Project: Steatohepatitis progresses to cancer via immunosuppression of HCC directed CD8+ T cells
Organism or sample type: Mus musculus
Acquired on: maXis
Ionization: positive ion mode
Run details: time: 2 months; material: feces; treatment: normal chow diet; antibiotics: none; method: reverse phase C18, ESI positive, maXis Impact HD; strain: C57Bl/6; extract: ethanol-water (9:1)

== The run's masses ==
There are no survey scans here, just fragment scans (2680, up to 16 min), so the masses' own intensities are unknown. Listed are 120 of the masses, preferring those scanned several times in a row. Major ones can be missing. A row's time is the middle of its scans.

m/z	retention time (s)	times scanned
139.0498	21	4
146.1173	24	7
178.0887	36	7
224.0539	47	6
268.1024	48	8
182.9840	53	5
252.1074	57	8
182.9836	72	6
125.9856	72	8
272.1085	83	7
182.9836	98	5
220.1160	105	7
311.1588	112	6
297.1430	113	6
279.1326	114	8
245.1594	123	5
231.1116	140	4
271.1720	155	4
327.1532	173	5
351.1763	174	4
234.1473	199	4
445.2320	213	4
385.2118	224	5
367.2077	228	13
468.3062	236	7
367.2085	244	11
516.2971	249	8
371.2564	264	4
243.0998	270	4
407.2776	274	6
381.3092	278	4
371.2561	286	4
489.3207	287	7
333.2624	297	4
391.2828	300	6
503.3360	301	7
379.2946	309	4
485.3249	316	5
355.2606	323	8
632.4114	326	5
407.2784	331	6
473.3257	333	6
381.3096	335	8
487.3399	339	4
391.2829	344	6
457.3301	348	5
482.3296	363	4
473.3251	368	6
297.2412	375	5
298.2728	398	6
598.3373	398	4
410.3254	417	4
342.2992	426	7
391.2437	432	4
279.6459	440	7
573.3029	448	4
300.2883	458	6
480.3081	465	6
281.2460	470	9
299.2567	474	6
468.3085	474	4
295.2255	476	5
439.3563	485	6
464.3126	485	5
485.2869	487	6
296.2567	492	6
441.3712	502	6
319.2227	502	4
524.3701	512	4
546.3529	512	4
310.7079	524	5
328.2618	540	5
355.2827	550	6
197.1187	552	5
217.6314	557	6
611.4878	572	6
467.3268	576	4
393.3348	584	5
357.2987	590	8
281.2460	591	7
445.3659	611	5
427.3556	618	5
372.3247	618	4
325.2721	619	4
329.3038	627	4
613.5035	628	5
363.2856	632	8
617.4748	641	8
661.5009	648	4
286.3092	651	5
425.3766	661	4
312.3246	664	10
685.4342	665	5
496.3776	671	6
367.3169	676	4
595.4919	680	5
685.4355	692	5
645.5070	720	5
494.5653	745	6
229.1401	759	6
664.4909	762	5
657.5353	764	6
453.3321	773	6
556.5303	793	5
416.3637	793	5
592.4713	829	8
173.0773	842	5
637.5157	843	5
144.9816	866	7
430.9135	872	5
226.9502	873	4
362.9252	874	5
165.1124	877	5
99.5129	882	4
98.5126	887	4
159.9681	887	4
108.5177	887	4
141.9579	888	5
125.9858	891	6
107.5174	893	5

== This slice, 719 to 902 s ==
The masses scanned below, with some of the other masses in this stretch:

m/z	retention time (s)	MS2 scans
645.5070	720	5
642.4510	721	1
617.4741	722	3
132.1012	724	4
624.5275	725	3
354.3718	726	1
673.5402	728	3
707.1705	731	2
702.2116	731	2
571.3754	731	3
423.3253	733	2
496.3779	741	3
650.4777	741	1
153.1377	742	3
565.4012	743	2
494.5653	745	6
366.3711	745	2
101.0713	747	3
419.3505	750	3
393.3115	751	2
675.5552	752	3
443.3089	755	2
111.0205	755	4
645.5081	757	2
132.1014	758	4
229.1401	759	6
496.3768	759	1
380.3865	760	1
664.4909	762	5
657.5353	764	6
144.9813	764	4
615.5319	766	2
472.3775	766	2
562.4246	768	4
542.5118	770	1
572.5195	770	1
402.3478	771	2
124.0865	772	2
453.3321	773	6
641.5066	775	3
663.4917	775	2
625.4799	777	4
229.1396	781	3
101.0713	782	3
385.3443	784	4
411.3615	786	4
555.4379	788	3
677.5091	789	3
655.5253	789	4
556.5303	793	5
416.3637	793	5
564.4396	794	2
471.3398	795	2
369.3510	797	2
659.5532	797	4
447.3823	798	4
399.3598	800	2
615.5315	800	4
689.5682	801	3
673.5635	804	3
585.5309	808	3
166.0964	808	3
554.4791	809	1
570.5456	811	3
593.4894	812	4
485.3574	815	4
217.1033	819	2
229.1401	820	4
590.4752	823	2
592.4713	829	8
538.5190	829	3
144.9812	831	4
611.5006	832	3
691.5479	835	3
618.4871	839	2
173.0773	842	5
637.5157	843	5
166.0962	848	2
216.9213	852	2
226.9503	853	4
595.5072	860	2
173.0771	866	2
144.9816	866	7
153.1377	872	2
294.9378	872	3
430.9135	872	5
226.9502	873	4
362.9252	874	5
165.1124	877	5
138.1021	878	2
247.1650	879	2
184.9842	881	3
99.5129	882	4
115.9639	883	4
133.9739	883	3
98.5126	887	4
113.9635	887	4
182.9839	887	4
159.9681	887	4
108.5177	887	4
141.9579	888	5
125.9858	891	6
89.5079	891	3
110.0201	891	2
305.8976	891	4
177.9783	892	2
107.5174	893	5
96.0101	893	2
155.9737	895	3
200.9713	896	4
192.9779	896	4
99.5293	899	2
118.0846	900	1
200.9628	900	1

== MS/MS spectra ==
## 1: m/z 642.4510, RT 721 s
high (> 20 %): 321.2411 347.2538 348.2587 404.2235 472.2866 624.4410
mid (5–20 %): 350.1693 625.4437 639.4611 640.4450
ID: Ranked ion formulas (unconfirmed): C34H64N3O6S+, score 0.15. Precursor loses H2O to 624.4410.

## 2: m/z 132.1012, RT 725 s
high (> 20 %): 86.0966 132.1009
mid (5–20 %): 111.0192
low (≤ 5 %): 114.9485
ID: Ion C6H14NO2+, likely [M+H]+ of C6H13NO2; structure open. Likely class: Carboxylic acids and derivatives.
Fragment ions:
- 86.0966 C5H12N+ (loss of CH2O2)
- 132.1009 C6H14NO2+ (precursor)

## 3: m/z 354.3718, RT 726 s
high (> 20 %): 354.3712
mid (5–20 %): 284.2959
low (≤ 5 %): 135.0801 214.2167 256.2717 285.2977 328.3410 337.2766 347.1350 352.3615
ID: Ion C23H48NO+, likely [M+H]+ of C23H47NO; structure open.
Fragment ions:
- 214.2167 C13H28NO+ (loss of C10H20)
- 284.2959 C18H38NO+ (loss of C5H10)
- 354.3712 C23H48NO+ (precursor)

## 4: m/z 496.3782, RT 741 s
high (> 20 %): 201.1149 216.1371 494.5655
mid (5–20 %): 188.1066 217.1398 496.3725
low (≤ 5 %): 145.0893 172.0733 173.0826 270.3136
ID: Ion C32H50NO3+, likely [M+H]+ of C32H49NO3; structure open.
Fragment ions:
- 172.0733 C11H10NO+
- 188.1066 C12H14NO+
- 216.1371 C14H18NO+
- 496.3725 C32H50NO3+ (precursor)

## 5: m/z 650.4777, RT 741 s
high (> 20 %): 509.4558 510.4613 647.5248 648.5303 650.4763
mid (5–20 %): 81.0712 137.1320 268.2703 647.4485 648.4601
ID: Composition C34H69NO8P+; not identified further. Likely class: Glycerophospholipids.
Fragment ions:
- 81.0712 C6H9+
- 137.1320 C10H17+
- 509.4558 C32H61O4+ (loss of C2H8NO4P)
- 650.4763 C34H69NO8P+ (precursor)

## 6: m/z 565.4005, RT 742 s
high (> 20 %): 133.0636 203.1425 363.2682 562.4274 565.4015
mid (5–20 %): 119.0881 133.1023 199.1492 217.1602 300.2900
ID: Tentatively Canthaxanthin (Euglenanone), CC(C=CC=C(C)C=CC1=C(C)C(=O)CCC1(C)C)=CC=CC=C(C)C=CC=C(C)C=CC1=C(C)C(=O)CCC1(C)C or a related isomer (C40H52O2, [M+H]+). Likely class: Prenol lipids.
Fragment ions:
- 133.0636 C9H9O+
- 133.1023 C10H13+
- 199.1492 C15H19+
- 203.1425 C14H19O+
- 363.2682 C26H35O+
- 565.4015 C40H53O2+ (precursor)
Ranked candidates for C40H52O2 [M+H]+:
- Canthaxanthin (Euglenanone), CC(C=CC=C(C)C=CC1=C(C)C(=O)CCC1(C)C)=CC=CC=C(C)C=CC=C(C)C=CC1=C(C)C(=O)CCC1(C)C: 0.35
- not listed: 0.65

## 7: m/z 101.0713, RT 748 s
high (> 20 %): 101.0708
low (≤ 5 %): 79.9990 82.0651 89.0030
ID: Ion formula probably C4H9N2O+.

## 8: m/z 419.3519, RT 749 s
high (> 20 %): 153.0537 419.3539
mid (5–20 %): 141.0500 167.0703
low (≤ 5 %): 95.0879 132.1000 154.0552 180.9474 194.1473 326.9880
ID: Ion formula probably C27H47O3+. This scan alone may not settle the call.
Fragment ions:
- 153.0537 C8H9O3+
- 167.0703 C9H11O3+
- 419.3539 C27H47O3+ (precursor)

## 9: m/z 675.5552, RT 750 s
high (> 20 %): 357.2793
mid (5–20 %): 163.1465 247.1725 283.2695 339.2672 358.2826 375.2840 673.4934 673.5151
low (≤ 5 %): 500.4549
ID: Ion formula probably C42H75O6+.
Fragment ions:
- 163.1465 C12H19+
- 339.2672 C24H35O+
- 357.2793 C24H37O2+
- 375.2840 C24H39O3+

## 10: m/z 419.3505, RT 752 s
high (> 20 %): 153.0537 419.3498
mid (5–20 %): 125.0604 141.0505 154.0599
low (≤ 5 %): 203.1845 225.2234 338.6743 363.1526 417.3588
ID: Ion formula probably C27H47O3+. This scan alone may not settle the call.
Fragment ions:
- 125.0604 C7H9O2+
- 153.0537 C8H9O3+
- 419.3498 C27H47O3+ (precursor)

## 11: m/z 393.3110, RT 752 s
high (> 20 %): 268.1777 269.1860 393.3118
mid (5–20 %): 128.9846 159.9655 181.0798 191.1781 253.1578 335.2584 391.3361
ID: Ion formula probably C28H41O+. This scan alone may not settle the call.

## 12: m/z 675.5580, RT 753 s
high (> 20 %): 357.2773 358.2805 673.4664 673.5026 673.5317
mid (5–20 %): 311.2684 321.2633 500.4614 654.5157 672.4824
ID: Ion formula probably C42H75O6+. This scan alone may not settle the call.
Fragment ions:
- 311.2684 C23H35+
- 321.2633 C17H37O5+
- 357.2773 C24H37O2+

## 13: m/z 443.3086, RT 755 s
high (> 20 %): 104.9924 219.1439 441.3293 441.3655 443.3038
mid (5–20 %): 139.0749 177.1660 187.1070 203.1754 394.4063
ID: No annotation.

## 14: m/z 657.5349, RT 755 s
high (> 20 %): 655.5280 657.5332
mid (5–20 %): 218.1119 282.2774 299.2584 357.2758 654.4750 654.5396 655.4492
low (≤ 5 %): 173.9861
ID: Ion formula probably C40H74NaO5+. This scan alone may not settle the call.

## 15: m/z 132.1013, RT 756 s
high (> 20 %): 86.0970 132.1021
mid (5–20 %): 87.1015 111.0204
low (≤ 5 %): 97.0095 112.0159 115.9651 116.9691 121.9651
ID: Tentatively Leucine, CC(C)CC(N)C(=O)O or a related isomer (C6H13NO2, [M+H]+). This scan alone may not settle the call.
Fragment ions:
- 86.0970 C5H12N+ (loss of CH2O2)
- 132.1021 C6H14NO2+ (precursor)

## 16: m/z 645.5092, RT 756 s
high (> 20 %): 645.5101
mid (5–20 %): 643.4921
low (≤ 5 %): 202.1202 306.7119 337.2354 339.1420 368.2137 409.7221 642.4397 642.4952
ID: Ion formula probably C40H69O6+. This scan alone may not settle the call.

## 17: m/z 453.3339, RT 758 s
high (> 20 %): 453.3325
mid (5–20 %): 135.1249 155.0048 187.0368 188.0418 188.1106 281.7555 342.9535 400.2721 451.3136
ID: Ion formula probably C30H45O3+. This scan alone may not settle the call.

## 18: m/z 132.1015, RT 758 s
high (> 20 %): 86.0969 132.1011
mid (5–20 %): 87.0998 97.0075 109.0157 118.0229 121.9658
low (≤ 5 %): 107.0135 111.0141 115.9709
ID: Tentatively Leucine, CC(C)CC(N)C(=O)O or a related isomer (C6H13NO2, [M+H]+). This scan alone may not settle the call.
Fragment ions:
- 86.0969 C5H12N+ (loss of CH2O2)
- 132.1011 C6H14NO2+ (precursor)

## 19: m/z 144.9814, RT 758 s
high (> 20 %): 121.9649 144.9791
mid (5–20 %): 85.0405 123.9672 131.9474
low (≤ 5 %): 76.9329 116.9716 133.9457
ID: Likely inorganic or metal-containing ion.

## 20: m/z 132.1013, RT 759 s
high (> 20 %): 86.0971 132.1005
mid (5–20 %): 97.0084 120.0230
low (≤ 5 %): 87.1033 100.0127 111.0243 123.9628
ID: Tentatively Leucine, CC(C)CC(N)C(=O)O or a related isomer (C6H13NO2, [M+H]+). Likely class: Carboxylic acids and derivatives.
Fragment ions:
- 86.0971 C5H12N+ (loss of CH2O2)
- 132.1005 C6H14NO2+ (precursor)

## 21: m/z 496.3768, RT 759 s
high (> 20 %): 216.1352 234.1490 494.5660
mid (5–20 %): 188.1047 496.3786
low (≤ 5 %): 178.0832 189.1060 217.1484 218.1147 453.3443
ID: Ion formula probably C32H50NO3+. The call may need more than this one scan.

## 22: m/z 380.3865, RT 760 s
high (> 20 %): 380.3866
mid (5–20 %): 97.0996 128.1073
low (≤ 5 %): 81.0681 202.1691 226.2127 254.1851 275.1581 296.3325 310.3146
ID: Fragments with one fitting formula: 97.0996 C7H13+.

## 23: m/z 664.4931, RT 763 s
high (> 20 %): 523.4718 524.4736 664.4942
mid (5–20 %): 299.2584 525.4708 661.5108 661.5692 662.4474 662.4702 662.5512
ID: Ion C35H71NO8P+, likely [M+H]+ of C35H70NO8P; structure open. Likely class: Glycerophospholipids.
Fragment ions:
- 299.2584 C18H35O3+
- 523.4718 C33H63O4+ (loss of C2H8NO4P)
- 664.4942 C35H71NO8P+ (precursor)

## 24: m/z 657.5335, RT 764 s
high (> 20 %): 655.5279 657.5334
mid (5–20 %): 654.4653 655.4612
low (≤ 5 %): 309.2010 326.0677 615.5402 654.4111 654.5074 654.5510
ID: Ion formula probably C40H74NaO5+. This scan alone may not settle the call.

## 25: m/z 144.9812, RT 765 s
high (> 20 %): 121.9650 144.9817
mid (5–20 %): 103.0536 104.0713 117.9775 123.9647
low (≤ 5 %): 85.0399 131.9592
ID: Likely inorganic or metal-containing ion.

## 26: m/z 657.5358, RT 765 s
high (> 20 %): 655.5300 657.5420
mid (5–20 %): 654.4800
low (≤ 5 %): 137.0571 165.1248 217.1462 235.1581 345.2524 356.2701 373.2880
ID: Ion formula probably C40H74NaO5+. This scan alone may not settle the call.

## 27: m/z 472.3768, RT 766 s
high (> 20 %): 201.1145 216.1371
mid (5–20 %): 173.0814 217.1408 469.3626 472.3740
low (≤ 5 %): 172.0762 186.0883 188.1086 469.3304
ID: Ion formula probably C30H50NO3+.
Fragment ions:
- 172.0762 C11H10NO+
- 216.1371 C14H18NO+
- 472.3740 C30H50NO3+ (precursor)

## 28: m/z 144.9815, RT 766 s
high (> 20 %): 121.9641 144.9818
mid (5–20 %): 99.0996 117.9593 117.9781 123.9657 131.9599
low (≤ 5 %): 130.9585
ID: Likely inorganic or metal-containing ion.

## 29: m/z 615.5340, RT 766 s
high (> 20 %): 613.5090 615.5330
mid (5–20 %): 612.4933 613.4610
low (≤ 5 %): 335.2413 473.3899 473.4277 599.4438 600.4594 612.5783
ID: Ion formula probably C40H71O4+. This scan alone may not settle the call.

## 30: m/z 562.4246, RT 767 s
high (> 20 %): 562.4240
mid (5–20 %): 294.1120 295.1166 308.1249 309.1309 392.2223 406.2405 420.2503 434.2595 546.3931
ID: Ranked ion formulas (unconfirmed): C37H56NO3+, score 0.25.

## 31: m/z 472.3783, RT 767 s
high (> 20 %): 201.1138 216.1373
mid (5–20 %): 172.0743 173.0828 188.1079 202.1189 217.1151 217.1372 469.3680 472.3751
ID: Ion formula probably C30H50NO3+.
Fragment ions:
- 172.0743 C11H10NO+
- 188.1079 C12H14NO+
- 216.1373 C14H18NO+
- 472.3751 C30H50NO3+ (precursor)

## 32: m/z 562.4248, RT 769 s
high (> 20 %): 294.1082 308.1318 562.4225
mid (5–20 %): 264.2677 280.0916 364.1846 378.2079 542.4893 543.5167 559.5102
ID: Ranked ion formulas (unconfirmed): C30H61NO6P+, score 0.13.

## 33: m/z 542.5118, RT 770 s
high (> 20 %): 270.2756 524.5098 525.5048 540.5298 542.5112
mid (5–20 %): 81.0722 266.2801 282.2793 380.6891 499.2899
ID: Composition C33H68NO4+; not identified further. This scan alone may not settle the call.

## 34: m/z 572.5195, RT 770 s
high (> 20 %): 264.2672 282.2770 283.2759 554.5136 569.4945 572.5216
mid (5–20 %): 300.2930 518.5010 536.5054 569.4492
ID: Composition C34H70NO5+; not identified further. This scan alone may not settle the call.

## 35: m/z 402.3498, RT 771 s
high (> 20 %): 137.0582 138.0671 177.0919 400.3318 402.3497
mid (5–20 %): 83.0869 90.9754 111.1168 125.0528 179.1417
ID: Fragments with one fitting formula: 111.1168 C8H15+, 83.0869 C6H11+.

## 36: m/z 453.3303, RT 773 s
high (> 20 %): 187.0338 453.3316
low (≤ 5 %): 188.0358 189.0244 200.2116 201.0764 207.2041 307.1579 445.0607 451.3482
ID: Ion formula probably C30H45O3+. This scan alone may not settle the call.

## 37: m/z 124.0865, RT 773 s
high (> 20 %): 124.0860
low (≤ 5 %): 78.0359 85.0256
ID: Composition C6H10N3+; not identified further. This scan alone may not settle the call.

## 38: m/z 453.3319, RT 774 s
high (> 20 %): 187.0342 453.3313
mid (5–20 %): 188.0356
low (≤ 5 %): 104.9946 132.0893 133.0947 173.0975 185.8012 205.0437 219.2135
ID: Ion formula probably C30H45O3+. This scan alone may not settle the call.

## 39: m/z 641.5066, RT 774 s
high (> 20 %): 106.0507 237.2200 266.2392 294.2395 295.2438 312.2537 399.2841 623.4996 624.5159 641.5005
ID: Ion C36H69N2O7+, likely [M+H]+ of C36H68N2O7; structure open. Likely class: Carboxylic acids and derivatives.
Fragment ions:
- 106.0507 C3H8NO3+
- 237.2200 C16H29O+
- 294.2395 C18H32NO2+
- 312.2537 C18H34NO3+
- 399.2841 C21H39N2O5+
- 623.4996 C36H67N2O6+ (loss of H2O)
- 641.5005 C36H69N2O7+ (precursor)
Ranked candidates for C36H68N2O7 [M+H]+:
- Topostin D (D640), CCCCCCCCCCCCCC(CC(=O)NCC(=O)NC(CO)C(=O)O)OC(=O)CCCCCCCCCCCC(C)C: 0.14
- CC(C)CCCCCCCCCCCC(=O)OC(CCCCCCCCCCC(C)C)CC(=O)NCC(=O)NC(CO)C(=O)O: 0.14
- NAGlySer 15:0/16:0, CCCCCCCCCCCCCCC(=O)OC(CCCCCCCC)CCCCCCC(=O)NCC(=O)NC(CO)C(=O)O: 0.04
- not listed: 0.68

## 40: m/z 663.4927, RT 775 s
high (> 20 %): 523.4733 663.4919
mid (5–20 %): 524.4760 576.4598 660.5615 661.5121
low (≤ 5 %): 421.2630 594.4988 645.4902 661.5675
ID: Elutes with scan 39, and together they fit one molecule, C36H68N2O7, as [M+H]+ there and [M+Na]+ here. Tentatively CCCCCCCCCCCCCCCCCC(=O)OC(CCCCCC)CCCCCC(=O)NCC(=O)NC(CO)C(=O)O or a related isomer (C36H68N2O7, [M+Na]+). Likely class: Carboxylic acids and derivatives. Another ion of the same compound would help confirm this.
Fragment ions:
- 421.2630 C21H38N2NaO5+
- 663.4919 C36H68N2NaO7+ (precursor)

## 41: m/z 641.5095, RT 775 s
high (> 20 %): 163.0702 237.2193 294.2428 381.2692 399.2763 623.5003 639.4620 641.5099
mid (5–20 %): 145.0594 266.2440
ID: Appears at about the same time as scan 40, and the two masses fit one molecule, C36H68N2O7, as [M+Na]+ there and [M+H]+ here. The ion is then C36H69N2O7+.
Fragment ions:
- 145.0594 C5H9N2O3+
- 163.0702 C5H11N2O4+
- 237.2193 C16H29O+
- 266.2440 C17H32NO+
- 294.2428 C18H32NO2+
- 399.2763 C22H39O6+
- 623.5003 C36H67N2O6+ (loss of H2O)
- 641.5099 C36H69N2O7+ (precursor)
Ranked candidates for C36H68N2O7 [M+H]+:
- NAGlySer 15:0/16:0, CCCCCCCCCCCCCCC(=O)OC(CCCCCCCC)CCCCCCC(=O)NCC(=O)NC(CO)C(=O)O: 0.22
- CC(C)CCCCCCCCCCCC(=O)OC(CCCCCCCCCCC(C)C)CC(=O)NCC(=O)NC(CO)C(=O)O: 0.20
- CCCCCCCCCCCCCC(=O)OC(CCCCCCCC)CCCCCCCC(=O)NCC(=O)NC(CO)C(=O)O: 0.09
- Topostin D (D640), CCCCCCCCCCCCCC(CC(=O)NCC(=O)NC(CO)C(=O)O)OC(=O)CCCCCCCCCCCC(C)C: 0.09
- not listed: 0.40

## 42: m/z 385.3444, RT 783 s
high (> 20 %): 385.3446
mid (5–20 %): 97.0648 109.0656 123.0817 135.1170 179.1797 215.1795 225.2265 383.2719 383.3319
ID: Ion formula probably C27H45O+.

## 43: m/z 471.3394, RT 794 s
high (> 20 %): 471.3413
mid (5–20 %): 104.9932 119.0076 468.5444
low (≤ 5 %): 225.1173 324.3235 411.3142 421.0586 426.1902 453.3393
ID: Precursor loses C2H4O2 to 411.3142.

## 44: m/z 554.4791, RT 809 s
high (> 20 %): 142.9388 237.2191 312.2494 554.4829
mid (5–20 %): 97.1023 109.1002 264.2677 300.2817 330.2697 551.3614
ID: Ion formula probably C33H64NO5+. This scan alone may not settle the call.
Fragment ions:
- 97.1023 C7H13+
- 109.1002 C8H13+
- 237.2191 C16H29O+
- 264.2677 C18H34N+
- 312.2494 C18H34NO3+
Ranked candidates for C33H63NO5 [M+H]+:
- Topostin B-553, CCCCCCCCCCCCCC(CC(=O)NCC(=O)O)OC(=O)CCCCCCCCCCCC(C)C: 0.11
- 2-(8-hexadecanoyloxypentadecanoylamino)acetic acid, CCCCCCCCCCCCCCCC(=O)OC(CCCCCCC)CCCCCCC(=O)NCC(=O)O: 0.04
- 2-(9-tetradecanoyloxyheptadecanoylamino)acetic acid, CCCCCCCCCCCCCC(=O)OC(CCCCCCCC)CCCCCCCC(=O)NCC(=O)O: 0.04
- 2-(9-decanoyloxyhenicosanoylamino)acetic acid, CCCCCCCCCCCCC(CCCCCCCC(=O)NCC(=O)O)OC(=O)CCCCCCCCC: 0.04
- 2-(9-undecanoyloxyicosanoylamino)acetic acid, CCCCCCCCCCCC(CCCCCCCC(=O)NCC(=O)O)OC(=O)CCCCCCCCCC: 0.03
- not listed: 0.74

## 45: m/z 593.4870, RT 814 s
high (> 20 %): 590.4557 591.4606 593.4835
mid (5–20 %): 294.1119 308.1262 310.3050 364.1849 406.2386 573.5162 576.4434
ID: Ion formula probably C38H66NaO3+. Another ion of the same compound would help confirm this. Some main peaks are unassigned, so the spectrum may be mixed.

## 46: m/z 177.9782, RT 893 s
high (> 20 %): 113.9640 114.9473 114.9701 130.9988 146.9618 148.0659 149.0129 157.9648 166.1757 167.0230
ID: Ion formula probably C4H4NO5S+. Another ion of the same compound would help confirm this.

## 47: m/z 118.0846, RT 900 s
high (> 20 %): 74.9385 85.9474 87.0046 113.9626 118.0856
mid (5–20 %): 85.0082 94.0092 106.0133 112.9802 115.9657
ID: Ion formula probably C5H12NO2+. This scan alone may not settle the call.

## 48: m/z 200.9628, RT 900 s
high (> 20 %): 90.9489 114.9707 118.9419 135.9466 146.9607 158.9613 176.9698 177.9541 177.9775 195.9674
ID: Likely inorganic or metal-containing ion. This scan alone may not settle the call.

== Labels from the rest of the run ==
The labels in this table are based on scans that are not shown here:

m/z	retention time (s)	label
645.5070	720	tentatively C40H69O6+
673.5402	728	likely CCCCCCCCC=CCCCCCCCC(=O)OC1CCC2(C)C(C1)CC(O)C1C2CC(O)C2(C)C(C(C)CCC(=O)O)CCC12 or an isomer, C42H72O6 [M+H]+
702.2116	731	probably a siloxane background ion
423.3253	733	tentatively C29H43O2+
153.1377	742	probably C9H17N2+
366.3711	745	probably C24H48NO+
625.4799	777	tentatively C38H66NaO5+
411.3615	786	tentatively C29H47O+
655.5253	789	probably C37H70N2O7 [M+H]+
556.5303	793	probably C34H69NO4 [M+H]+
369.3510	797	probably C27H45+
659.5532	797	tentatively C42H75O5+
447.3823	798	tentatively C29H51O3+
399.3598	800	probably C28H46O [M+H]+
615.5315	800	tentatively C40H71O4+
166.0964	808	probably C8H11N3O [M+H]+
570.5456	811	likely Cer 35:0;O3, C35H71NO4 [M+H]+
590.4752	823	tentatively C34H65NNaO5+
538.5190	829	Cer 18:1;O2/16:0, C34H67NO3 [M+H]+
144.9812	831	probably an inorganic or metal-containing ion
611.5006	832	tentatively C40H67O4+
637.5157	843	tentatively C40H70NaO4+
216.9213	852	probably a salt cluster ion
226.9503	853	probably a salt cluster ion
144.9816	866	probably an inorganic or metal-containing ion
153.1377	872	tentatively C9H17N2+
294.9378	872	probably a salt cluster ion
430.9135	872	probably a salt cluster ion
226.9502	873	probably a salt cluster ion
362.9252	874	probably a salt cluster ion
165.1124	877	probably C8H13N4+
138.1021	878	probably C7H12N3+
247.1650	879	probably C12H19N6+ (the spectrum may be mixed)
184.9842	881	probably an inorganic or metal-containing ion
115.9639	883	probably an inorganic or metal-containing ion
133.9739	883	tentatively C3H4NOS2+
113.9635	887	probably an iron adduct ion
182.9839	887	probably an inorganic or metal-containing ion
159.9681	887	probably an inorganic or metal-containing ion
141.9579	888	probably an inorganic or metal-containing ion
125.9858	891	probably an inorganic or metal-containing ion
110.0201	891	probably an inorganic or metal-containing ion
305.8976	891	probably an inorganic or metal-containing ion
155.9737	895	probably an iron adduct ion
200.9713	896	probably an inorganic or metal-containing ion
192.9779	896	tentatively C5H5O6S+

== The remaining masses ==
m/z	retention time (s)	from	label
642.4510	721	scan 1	no label
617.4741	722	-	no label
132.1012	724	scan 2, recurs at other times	probably C6H13NO2 [M+H]+ (perhaps background, or a peak's tail)
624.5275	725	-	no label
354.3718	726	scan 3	probably C23H47NO [M+H]+
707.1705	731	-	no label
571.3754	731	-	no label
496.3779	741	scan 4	probably C32H49NO3 [M+H]+
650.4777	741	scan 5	C34H69NO8P+
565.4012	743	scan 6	tentatively Canthaxanthin (Euglenanone) or an isomer, C40H52O2 [M+H]+
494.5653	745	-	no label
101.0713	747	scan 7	tentatively C4H9N2O+
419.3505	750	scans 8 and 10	tentatively C27H47O3+
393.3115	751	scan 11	tentatively C28H41O+
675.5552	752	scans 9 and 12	tentatively C42H75O6+
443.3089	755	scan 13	no label
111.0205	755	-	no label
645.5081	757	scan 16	tentatively C40H69O6+
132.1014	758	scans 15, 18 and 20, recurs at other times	tentatively Leucine or an isomer, C6H13NO2 [M+H]+ (perhaps background, or a peak's tail)
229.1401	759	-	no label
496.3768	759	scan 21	tentatively C32H50NO3+
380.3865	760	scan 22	no label
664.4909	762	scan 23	probably C35H70NO8P [M+H]+
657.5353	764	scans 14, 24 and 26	tentatively C40H74NaO5+
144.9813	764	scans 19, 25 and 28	probably an inorganic or metal-containing ion
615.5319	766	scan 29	tentatively C40H71O4+
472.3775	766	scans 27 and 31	tentatively C30H50NO3+
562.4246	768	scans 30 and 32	no label
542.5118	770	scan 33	probably C33H68NO4+
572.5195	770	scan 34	probably C34H70NO5+
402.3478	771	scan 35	no label
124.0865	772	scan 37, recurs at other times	probably C6H10N3+ (perhaps background, or a peak's tail)
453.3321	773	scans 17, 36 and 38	tentatively C30H45O3+
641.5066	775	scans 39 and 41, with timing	probably [M+H]+ of the molecule that gives 663.4917 (C36H68N2O7)
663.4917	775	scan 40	tentatively CCCCCCCCCCCCCCCCCC(=O)OC(CCCCCC)CCCCCC(=O)NCC(=O)NC(CO)C(=O)O or an isomer, C36H68N2O7 [M+Na]+
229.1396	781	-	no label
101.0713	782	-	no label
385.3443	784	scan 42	tentatively C27H45O+
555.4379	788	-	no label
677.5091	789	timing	probably [M+Na]+ of the molecule that gives 655.5253 (C37H70N2O7)
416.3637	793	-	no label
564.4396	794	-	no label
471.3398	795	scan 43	no label
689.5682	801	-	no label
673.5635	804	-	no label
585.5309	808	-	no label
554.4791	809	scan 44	tentatively C33H64NO5+
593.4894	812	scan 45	tentatively C38H66NaO3+ (the spectrum may be mixed)
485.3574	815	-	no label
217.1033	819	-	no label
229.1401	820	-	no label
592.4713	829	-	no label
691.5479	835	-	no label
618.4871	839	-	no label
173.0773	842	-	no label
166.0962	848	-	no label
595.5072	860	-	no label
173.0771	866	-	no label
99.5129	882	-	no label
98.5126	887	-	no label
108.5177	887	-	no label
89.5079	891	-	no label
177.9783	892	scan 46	tentatively C4H4NO5S+
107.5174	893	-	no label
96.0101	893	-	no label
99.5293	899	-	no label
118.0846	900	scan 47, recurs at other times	tentatively C5H12NO2+ (perhaps background, or a peak's tail)
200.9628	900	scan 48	probably an inorganic or metal-containing ion

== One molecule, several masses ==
- At 775 s, 2 masses probably come from one molecule, tentatively CCCCCCCCCCCCCCCCCC(=O)OC(CCCCCC)CCCCCC(=O)NCC(=O)NC(CO)C(=O)O or an isomer (C36H68N2O7): 663.4917 [M+Na]+ and 641.5066 [M+H]+.
- At 789 s, 2 masses probably come from one molecule, C37H70N2O7: 655.5253 [M+H]+ and 677.5091 [M+Na]+.